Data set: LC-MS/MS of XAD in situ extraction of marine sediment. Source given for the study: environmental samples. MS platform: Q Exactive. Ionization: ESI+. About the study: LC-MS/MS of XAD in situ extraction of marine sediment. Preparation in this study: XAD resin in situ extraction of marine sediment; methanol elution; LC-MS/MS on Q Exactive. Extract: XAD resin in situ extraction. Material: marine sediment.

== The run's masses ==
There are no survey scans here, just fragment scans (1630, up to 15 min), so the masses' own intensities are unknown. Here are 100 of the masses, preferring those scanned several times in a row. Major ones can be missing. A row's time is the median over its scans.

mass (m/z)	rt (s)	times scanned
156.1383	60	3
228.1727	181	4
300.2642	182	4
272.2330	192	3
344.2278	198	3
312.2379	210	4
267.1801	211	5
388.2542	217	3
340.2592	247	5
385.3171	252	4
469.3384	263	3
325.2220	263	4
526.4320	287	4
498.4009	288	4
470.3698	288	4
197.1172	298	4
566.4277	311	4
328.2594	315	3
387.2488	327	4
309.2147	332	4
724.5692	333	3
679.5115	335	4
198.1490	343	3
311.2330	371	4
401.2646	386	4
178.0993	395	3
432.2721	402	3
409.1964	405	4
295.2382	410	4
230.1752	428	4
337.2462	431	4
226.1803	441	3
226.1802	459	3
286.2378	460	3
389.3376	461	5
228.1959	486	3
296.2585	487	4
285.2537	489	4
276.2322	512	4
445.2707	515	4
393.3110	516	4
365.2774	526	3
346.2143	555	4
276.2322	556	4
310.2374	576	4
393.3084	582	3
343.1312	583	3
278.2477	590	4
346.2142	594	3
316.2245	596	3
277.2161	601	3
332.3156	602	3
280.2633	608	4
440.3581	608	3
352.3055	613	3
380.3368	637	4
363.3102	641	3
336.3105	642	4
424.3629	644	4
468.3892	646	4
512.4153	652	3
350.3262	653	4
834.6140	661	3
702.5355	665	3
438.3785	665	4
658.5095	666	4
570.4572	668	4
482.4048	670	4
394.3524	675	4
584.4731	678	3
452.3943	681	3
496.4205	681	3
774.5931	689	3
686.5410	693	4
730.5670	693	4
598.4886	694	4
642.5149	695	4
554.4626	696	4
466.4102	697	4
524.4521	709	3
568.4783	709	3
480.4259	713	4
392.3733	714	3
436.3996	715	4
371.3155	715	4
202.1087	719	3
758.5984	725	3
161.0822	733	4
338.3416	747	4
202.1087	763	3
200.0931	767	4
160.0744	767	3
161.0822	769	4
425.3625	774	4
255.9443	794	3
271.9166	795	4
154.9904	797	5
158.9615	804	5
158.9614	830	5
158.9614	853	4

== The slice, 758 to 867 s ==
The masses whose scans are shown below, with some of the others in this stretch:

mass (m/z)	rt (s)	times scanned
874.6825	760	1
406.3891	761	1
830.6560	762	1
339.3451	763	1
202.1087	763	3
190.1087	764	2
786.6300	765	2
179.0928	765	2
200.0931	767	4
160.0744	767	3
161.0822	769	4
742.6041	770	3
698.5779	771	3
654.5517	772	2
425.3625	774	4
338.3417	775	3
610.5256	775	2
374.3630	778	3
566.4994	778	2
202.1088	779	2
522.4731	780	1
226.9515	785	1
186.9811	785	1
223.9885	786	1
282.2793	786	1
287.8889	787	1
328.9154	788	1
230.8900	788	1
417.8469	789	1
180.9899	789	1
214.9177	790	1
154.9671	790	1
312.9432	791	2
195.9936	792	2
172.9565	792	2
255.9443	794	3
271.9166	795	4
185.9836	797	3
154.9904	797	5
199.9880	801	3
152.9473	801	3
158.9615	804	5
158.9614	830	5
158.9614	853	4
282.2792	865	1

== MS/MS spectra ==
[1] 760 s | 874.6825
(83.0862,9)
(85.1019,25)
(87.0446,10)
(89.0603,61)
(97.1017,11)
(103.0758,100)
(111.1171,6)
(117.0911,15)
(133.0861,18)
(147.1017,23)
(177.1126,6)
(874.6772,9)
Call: C45H96NO14+; most likely C45H92O14 as [M+NH4]+. No structure assigned. Confidence 0.93.
Assigned peaks: 874.6772 = C45H96NO14+ (precursor); 177.1126 = C8H17O4+; 147.1017 = C7H15O3+; 133.0861 = C6H13O3+; 117.0911 = C6H13O2+; 111.1171 = C8H15+; 103.0758 = C5H11O2+; 97.1017 = C7H13+; 89.0603 = C4H9O2+; 87.0446 = C4H7O2+; 85.1019 = C6H13+; 83.0862 = C6H11+

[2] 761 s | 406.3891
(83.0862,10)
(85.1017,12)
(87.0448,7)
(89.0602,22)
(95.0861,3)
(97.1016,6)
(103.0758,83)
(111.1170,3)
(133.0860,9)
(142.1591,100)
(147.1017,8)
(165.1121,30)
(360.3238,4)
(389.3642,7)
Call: Composition C23H52NO4+; not identified further. Confidence 1.00. Likely class: Organooxygen compounds.
Assigned peaks: 389.3642 = C23H49O4+ loss of NH3; 165.1121 = C7H17O4+; 147.1017 = C7H15O3+; 103.0758 = C5H11O2+; 97.1016 = C7H13+; 87.0448 = C4H7O2+; 85.1017 = C6H13+; 83.0862 = C6H11+

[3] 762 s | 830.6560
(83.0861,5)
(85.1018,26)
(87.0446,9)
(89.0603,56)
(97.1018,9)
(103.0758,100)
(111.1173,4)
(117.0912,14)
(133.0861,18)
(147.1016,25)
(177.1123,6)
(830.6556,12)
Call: C43H92NO13+; most likely C43H88O13 as [M+NH4]+. No structure assigned. Confidence 0.87.
Assigned peaks: 830.6556 = C43H92NO13+ (precursor); 177.1123 = C8H17O4+; 147.1016 = C7H15O3+; 133.0861 = C6H13O3+; 117.0912 = C6H13O2+; 111.1173 = C8H15+; 103.0758 = C5H11O2+; 97.1018 = C7H13+; 89.0603 = C4H9O2+; 87.0446 = C4H7O2+; 85.1018 = C6H13+; 83.0861 = C6H11+

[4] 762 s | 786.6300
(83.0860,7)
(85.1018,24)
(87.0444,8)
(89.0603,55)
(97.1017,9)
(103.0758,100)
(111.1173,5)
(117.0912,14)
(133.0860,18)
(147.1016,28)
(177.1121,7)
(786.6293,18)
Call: C41H88NO12+; most likely C41H84O12 as [M+NH4]+. No structure assigned. Confidence 0.91.
Assigned peaks: 786.6293 = C41H88NO12+ (precursor); 147.1016 = C7H15O3+; 117.0912 = C6H13O2+; 111.1173 = C8H15+; 103.0758 = C5H11O2+; 97.1017 = C7H13+; 87.0444 = C4H7O2+; 85.1018 = C6H13+; 83.0860 = C6H11+

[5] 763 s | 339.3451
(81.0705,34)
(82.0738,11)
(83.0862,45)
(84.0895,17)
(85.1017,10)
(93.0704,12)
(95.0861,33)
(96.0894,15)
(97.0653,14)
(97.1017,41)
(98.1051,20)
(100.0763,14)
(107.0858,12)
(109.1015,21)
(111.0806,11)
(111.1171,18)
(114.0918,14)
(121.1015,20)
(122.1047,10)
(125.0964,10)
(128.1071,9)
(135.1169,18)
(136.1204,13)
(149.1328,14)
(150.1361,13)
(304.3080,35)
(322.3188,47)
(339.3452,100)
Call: Composition C22H44NO+; not identified further. Confidence 0.98. Likely class: Fatty Acyls. The selected precursor is its M+1 isotope peak.

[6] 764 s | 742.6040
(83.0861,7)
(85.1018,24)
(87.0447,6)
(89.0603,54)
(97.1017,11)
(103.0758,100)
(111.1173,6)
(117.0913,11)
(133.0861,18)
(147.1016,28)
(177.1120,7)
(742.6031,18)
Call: C39H84NO11+; most likely C39H80O11 as [M+NH4]+. No structure assigned. Confidence 0.97.
Assigned peaks: 742.6031 = C39H84NO11+ (precursor); 147.1016 = C7H15O3+; 117.0913 = C6H13O2+; 111.1173 = C8H15+; 103.0758 = C5H11O2+; 97.1017 = C7H13+; 87.0447 = C4H7O2+; 85.1018 = C6H13+; 83.0861 = C6H11+
Ranked candidates for C39H80O11 [M+NH4]+: CCCCCCCCCCCCCCCCCCOCCOCCOCCOCCOCCOCCOCCOCCOCCOCCOC, p=0.43; none of these, p=0.57

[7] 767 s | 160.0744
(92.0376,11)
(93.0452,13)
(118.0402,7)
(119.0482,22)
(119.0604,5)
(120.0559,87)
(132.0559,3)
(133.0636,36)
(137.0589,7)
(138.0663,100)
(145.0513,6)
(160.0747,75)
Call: Neutral losses: HCN to 133.0636. By mass alone: 145.0513 C7H5N4+, 120.0559 C6H6N3+, 119.0604 C7H7N2+, 118.0402 C6H4N3+, 93.0452 C5H5N2+.

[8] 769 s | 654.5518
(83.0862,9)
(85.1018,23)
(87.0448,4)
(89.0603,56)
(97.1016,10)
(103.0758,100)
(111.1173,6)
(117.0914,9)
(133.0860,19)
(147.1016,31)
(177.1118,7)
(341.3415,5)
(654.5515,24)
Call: Tentatively CCCCCCCCCCCCCCCCCCOCCOCCOCCOCCOCCOCCOCCOCCOC or a related isomer (C35H72O9, [M+NH4]+). Confidence 0.52.
Assigned peaks: 654.5515 = C35H76NO9+ (precursor); 341.3415 = C22H45O2+; 147.1016 = C7H15O3+; 117.0914 = C6H13O2+; 111.1173 = C8H15+; 103.0758 = C5H11O2+; 97.1016 = C7H13+; 85.1018 = C6H13+; 83.0862 = C6H11+
Ranked candidates for C35H72O9 [M+NH4]+: CCCCCCCCCCCCCCCCCCOCCOCCOCCOCCOCCOCCOCCOCCOC, p=0.39; none of these, p=0.61

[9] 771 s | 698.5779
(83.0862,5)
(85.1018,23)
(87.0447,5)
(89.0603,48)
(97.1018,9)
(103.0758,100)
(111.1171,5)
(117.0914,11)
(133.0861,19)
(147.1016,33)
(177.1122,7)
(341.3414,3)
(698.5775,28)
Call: C37H80NO10+; most likely C37H76O10 as [M+NH4]+. No structure assigned. Confidence 0.99. Likely class: Organooxygen compounds.
Assigned peaks: 698.5775 = C37H80NO10+ (precursor); 147.1016 = C7H15O3+; 117.0914 = C6H13O2+; 111.1171 = C8H15+; 103.0758 = C5H11O2+; 97.1018 = C7H13+; 87.0447 = C4H7O2+; 85.1018 = C6H13+; 83.0862 = C6H11+
Ranked candidates for C37H76O10 [M+NH4]+: CCCCCCCCCCCCCCCCCCOCCOCCOCCOCCOCCOCCOCCOCCOCCOC, p=0.43; none of these, p=0.57

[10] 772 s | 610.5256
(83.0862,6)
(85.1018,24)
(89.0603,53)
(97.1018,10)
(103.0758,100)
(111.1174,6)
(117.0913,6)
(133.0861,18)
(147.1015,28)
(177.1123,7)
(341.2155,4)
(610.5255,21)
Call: Ion formula probably C33H72NO8+. This spectrum alone may not be enough to confirm it. Confidence 0.56.
Assigned peaks: 610.5255 = C33H72NO8+ (precursor); 147.1015 = C7H15O3+; 117.0913 = C6H13O2+; 111.1174 = C8H15+; 103.0758 = C5H11O2+; 97.1018 = C7H13+; 85.1018 = C6H13+; 83.0862 = C6H11+
Ranked candidates for C33H68O8 [M+NH4]+: CCCCCCCCCCCCOCC(C)OCC(C)OCC(C)OCC(C)OCC(C)OCC(C)OCC(C)O (in silico), p=0.11; none of these, p=0.89

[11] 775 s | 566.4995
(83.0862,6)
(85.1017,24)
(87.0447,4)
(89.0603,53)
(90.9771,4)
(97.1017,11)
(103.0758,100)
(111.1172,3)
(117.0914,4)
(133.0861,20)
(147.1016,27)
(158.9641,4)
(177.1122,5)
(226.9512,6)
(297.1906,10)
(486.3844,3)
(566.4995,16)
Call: Ion formula probably C31H68NO7+. This spectrum alone may not be enough to confirm it. Confidence 0.62.
Assigned peaks: 566.4995 = C31H68NO7+ (precursor); 297.1906 = C13H29O7+; 147.1016 = C7H15O3+; 103.0758 = C5H11O2+; 97.1017 = C7H13+; 85.1017 = C6H13+; 83.0862 = C6H11+

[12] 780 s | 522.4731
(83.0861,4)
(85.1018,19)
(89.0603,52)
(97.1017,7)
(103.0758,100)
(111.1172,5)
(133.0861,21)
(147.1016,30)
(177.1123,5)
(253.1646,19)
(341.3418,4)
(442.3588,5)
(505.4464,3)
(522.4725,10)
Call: C29H64NO6+; most likely C29H60O6 as [M+NH4]+. No structure assigned. Confidence 0.90. Likely class: Organooxygen compounds.
Assigned peaks: 522.4725 = C29H64NO6+ (precursor); 253.1646 = C11H25O6+; 147.1016 = C7H15O3+; 111.1172 = C8H15+; 103.0758 = C5H11O2+; 97.1017 = C7H13+; 85.1018 = C6H13+; 83.0861 = C6H11+
Ranked candidates for C29H60O6 [M+NH4]+: CCCCCCCCCCCCCCCCCCOCCOCCOCCOCCOCCOC, p=0.46; none of these, p=0.54

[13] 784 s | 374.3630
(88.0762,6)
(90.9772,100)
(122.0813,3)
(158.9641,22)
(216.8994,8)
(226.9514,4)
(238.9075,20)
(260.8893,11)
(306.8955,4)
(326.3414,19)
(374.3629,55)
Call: Composition C22H48NO3+; not identified further. A better scan would help confirm this. Much of the strong signal is not assigned to this ion.

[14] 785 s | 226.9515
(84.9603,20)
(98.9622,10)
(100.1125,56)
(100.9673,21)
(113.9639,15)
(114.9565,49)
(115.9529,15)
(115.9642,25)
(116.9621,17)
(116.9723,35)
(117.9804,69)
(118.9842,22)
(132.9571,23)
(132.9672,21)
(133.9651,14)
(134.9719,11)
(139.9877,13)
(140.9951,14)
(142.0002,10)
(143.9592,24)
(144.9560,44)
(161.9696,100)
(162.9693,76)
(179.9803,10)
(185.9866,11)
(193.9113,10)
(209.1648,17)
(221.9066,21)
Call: Reads as salt cluster ion. Confidence 0.80.

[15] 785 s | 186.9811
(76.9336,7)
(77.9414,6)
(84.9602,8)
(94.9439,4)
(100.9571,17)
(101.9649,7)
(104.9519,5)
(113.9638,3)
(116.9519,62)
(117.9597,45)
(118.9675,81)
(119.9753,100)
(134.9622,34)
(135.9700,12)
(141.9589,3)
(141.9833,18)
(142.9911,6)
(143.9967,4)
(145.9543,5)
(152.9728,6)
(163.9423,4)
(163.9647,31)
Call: Reads as inorganic or metal-containing ion. Confidence 0.80.

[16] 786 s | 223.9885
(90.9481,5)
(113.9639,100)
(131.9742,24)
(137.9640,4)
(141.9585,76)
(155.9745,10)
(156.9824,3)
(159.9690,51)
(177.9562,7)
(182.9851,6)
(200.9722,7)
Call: Reads as inorganic or metal-containing ion. Confidence 0.80.

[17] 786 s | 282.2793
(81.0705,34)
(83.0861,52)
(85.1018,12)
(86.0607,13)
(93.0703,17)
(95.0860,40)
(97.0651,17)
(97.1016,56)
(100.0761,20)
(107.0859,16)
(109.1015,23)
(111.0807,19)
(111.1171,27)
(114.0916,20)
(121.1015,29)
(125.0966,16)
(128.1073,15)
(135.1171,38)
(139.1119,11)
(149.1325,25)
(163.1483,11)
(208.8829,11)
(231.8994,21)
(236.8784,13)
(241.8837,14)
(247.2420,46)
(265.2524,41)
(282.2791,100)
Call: [M+H]+ of C18H35NO. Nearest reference: FA 18:1 amide; the fit is partial.
Assigned peaks: 282.2791 = C18H36NO+ (precursor); 265.2524 = C18H33O+ loss of NH3; 247.2420 = C18H31+ loss of H2O + NH3; 149.1325 = C11H17+; 139.1119 = C9H15O+; 135.1171 = C10H15+; 128.1073 = C7H14NO+; 125.0966 = C8H13O+; 121.1015 = C9H13+; 114.0916 = C6H12NO+; 111.1171 = C8H15+; 111.0807 = C7H11O+; 109.1015 = C8H13+; 107.0859 = C8H11+; 100.0761 = C5H10NO+; 97.1016 = C7H13+; 97.0651 = C6H9O+; 95.0860 = C7H11+; 93.0703 = C7H9+; 86.0607 = C4H8NO+; 85.1018 = C6H13+; 83.0861 = C6H11+; 81.0705 = C6H9+

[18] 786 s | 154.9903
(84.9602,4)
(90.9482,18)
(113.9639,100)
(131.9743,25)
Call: Reads as inorganic or metal-containing ion. Confidence 0.80.

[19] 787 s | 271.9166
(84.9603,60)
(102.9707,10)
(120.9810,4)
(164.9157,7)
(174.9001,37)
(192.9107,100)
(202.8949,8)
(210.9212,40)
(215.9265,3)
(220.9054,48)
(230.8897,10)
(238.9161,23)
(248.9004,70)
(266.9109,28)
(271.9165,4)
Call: Reads as inorganic or metal-containing ion. Confidence 0.80.

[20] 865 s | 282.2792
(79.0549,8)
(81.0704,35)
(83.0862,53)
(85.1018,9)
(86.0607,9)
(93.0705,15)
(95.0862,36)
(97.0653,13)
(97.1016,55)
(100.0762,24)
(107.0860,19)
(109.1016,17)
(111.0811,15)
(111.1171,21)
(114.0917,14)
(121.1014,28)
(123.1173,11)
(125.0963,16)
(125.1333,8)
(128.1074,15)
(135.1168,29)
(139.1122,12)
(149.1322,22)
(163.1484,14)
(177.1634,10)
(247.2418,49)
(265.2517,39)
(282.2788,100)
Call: [M+H]+ of FA 18:1 amide, C18H35NO; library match, given at the level the spectrum supports.
Assigned peaks: 282.2788 = C18H36NO+ (precursor); 247.2418 = C18H31+ loss of H2O + NH3; 149.1322 = C11H17+; 139.1122 = C9H15O+; 135.1168 = C10H15+; 128.1074 = C7H14NO+; 125.0963 = C8H13O+; 123.1173 = C9H15+; 121.1014 = C9H13+; 114.0917 = C6H12NO+; 111.1171 = C8H15+; 109.1016 = C8H13+; 107.0860 = C8H11+; 100.0762 = C5H10NO+; 97.1016 = C7H13+; 95.0862 = C7H11+; 93.0705 = C7H9+; 86.0607 = C4H8NO+; 85.1018 = C6H13+; 83.0862 = C6H11+; 81.0704 = C6H9+; 79.0549 = C6H7+

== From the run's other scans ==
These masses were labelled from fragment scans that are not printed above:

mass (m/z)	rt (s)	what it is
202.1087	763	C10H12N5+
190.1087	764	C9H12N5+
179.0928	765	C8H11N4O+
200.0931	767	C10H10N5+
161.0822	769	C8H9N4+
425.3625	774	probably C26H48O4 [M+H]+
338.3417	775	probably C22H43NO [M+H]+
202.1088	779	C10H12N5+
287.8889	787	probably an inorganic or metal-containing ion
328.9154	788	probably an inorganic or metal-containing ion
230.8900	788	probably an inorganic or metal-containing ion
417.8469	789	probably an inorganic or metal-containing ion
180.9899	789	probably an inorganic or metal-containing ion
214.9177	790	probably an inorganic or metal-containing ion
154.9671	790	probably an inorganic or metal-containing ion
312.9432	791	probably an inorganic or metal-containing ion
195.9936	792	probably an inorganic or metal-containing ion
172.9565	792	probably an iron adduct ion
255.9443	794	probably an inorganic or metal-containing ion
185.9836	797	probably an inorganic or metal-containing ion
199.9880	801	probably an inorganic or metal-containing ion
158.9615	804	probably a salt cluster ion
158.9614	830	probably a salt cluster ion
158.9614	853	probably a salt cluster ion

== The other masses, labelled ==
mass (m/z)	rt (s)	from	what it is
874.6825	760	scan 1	probably C45H92O14 [M+NH4]+, in a PEG-type series, so probably a contaminant
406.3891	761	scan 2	C23H52NO4+, in a PEG-type series, so probably a contaminant
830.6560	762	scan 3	probably C43H88O13 [M+NH4]+, in a PEG-type series, so probably a contaminant
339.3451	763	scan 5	perhaps an isotope peak of C22H44NO+
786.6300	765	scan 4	probably C41H84O12 [M+NH4]+, in a PEG-type series, so probably a contaminant
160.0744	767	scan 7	no label
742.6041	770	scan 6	probably C39H80O11 [M+NH4]+, in a PEG-type series, so probably a contaminant
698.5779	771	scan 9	probably C37H76O10 [M+NH4]+, in a PEG-type series, so probably a contaminant
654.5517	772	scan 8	tentatively CCCCCCCCCCCCCCCCCCOCCOCCOCCOCCOCCOCCOCCOCCOC or an isomer, C35H72O9 [M+NH4]+, usually a lab contaminant
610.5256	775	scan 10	tentatively C33H72NO8+, in a PEG-type series, so probably a contaminant
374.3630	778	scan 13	probably C22H48NO3+ (the spectrum may be mixed)
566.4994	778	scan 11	tentatively C31H68NO7+, in a PEG-type series, so probably a contaminant
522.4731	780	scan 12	probably C29H60O6 [M+NH4]+, in a PEG-type series, so probably a contaminant
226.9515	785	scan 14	probably a salt cluster ion
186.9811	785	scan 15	probably an inorganic or metal-containing ion
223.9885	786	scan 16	probably an inorganic or metal-containing ion
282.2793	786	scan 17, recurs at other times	tentatively FA 18:1 amide or an isomer, C18H35NO [M+H]+, usually a lab contaminant (perhaps background, or a peak's tail)
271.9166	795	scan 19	probably an inorganic or metal-containing ion
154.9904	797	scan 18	probably an inorganic or metal-containing ion
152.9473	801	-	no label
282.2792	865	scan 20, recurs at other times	putatively FA 18:1 amide, C18H35NO [M+H]+, usually a lab contaminant (perhaps background, or a peak's tail)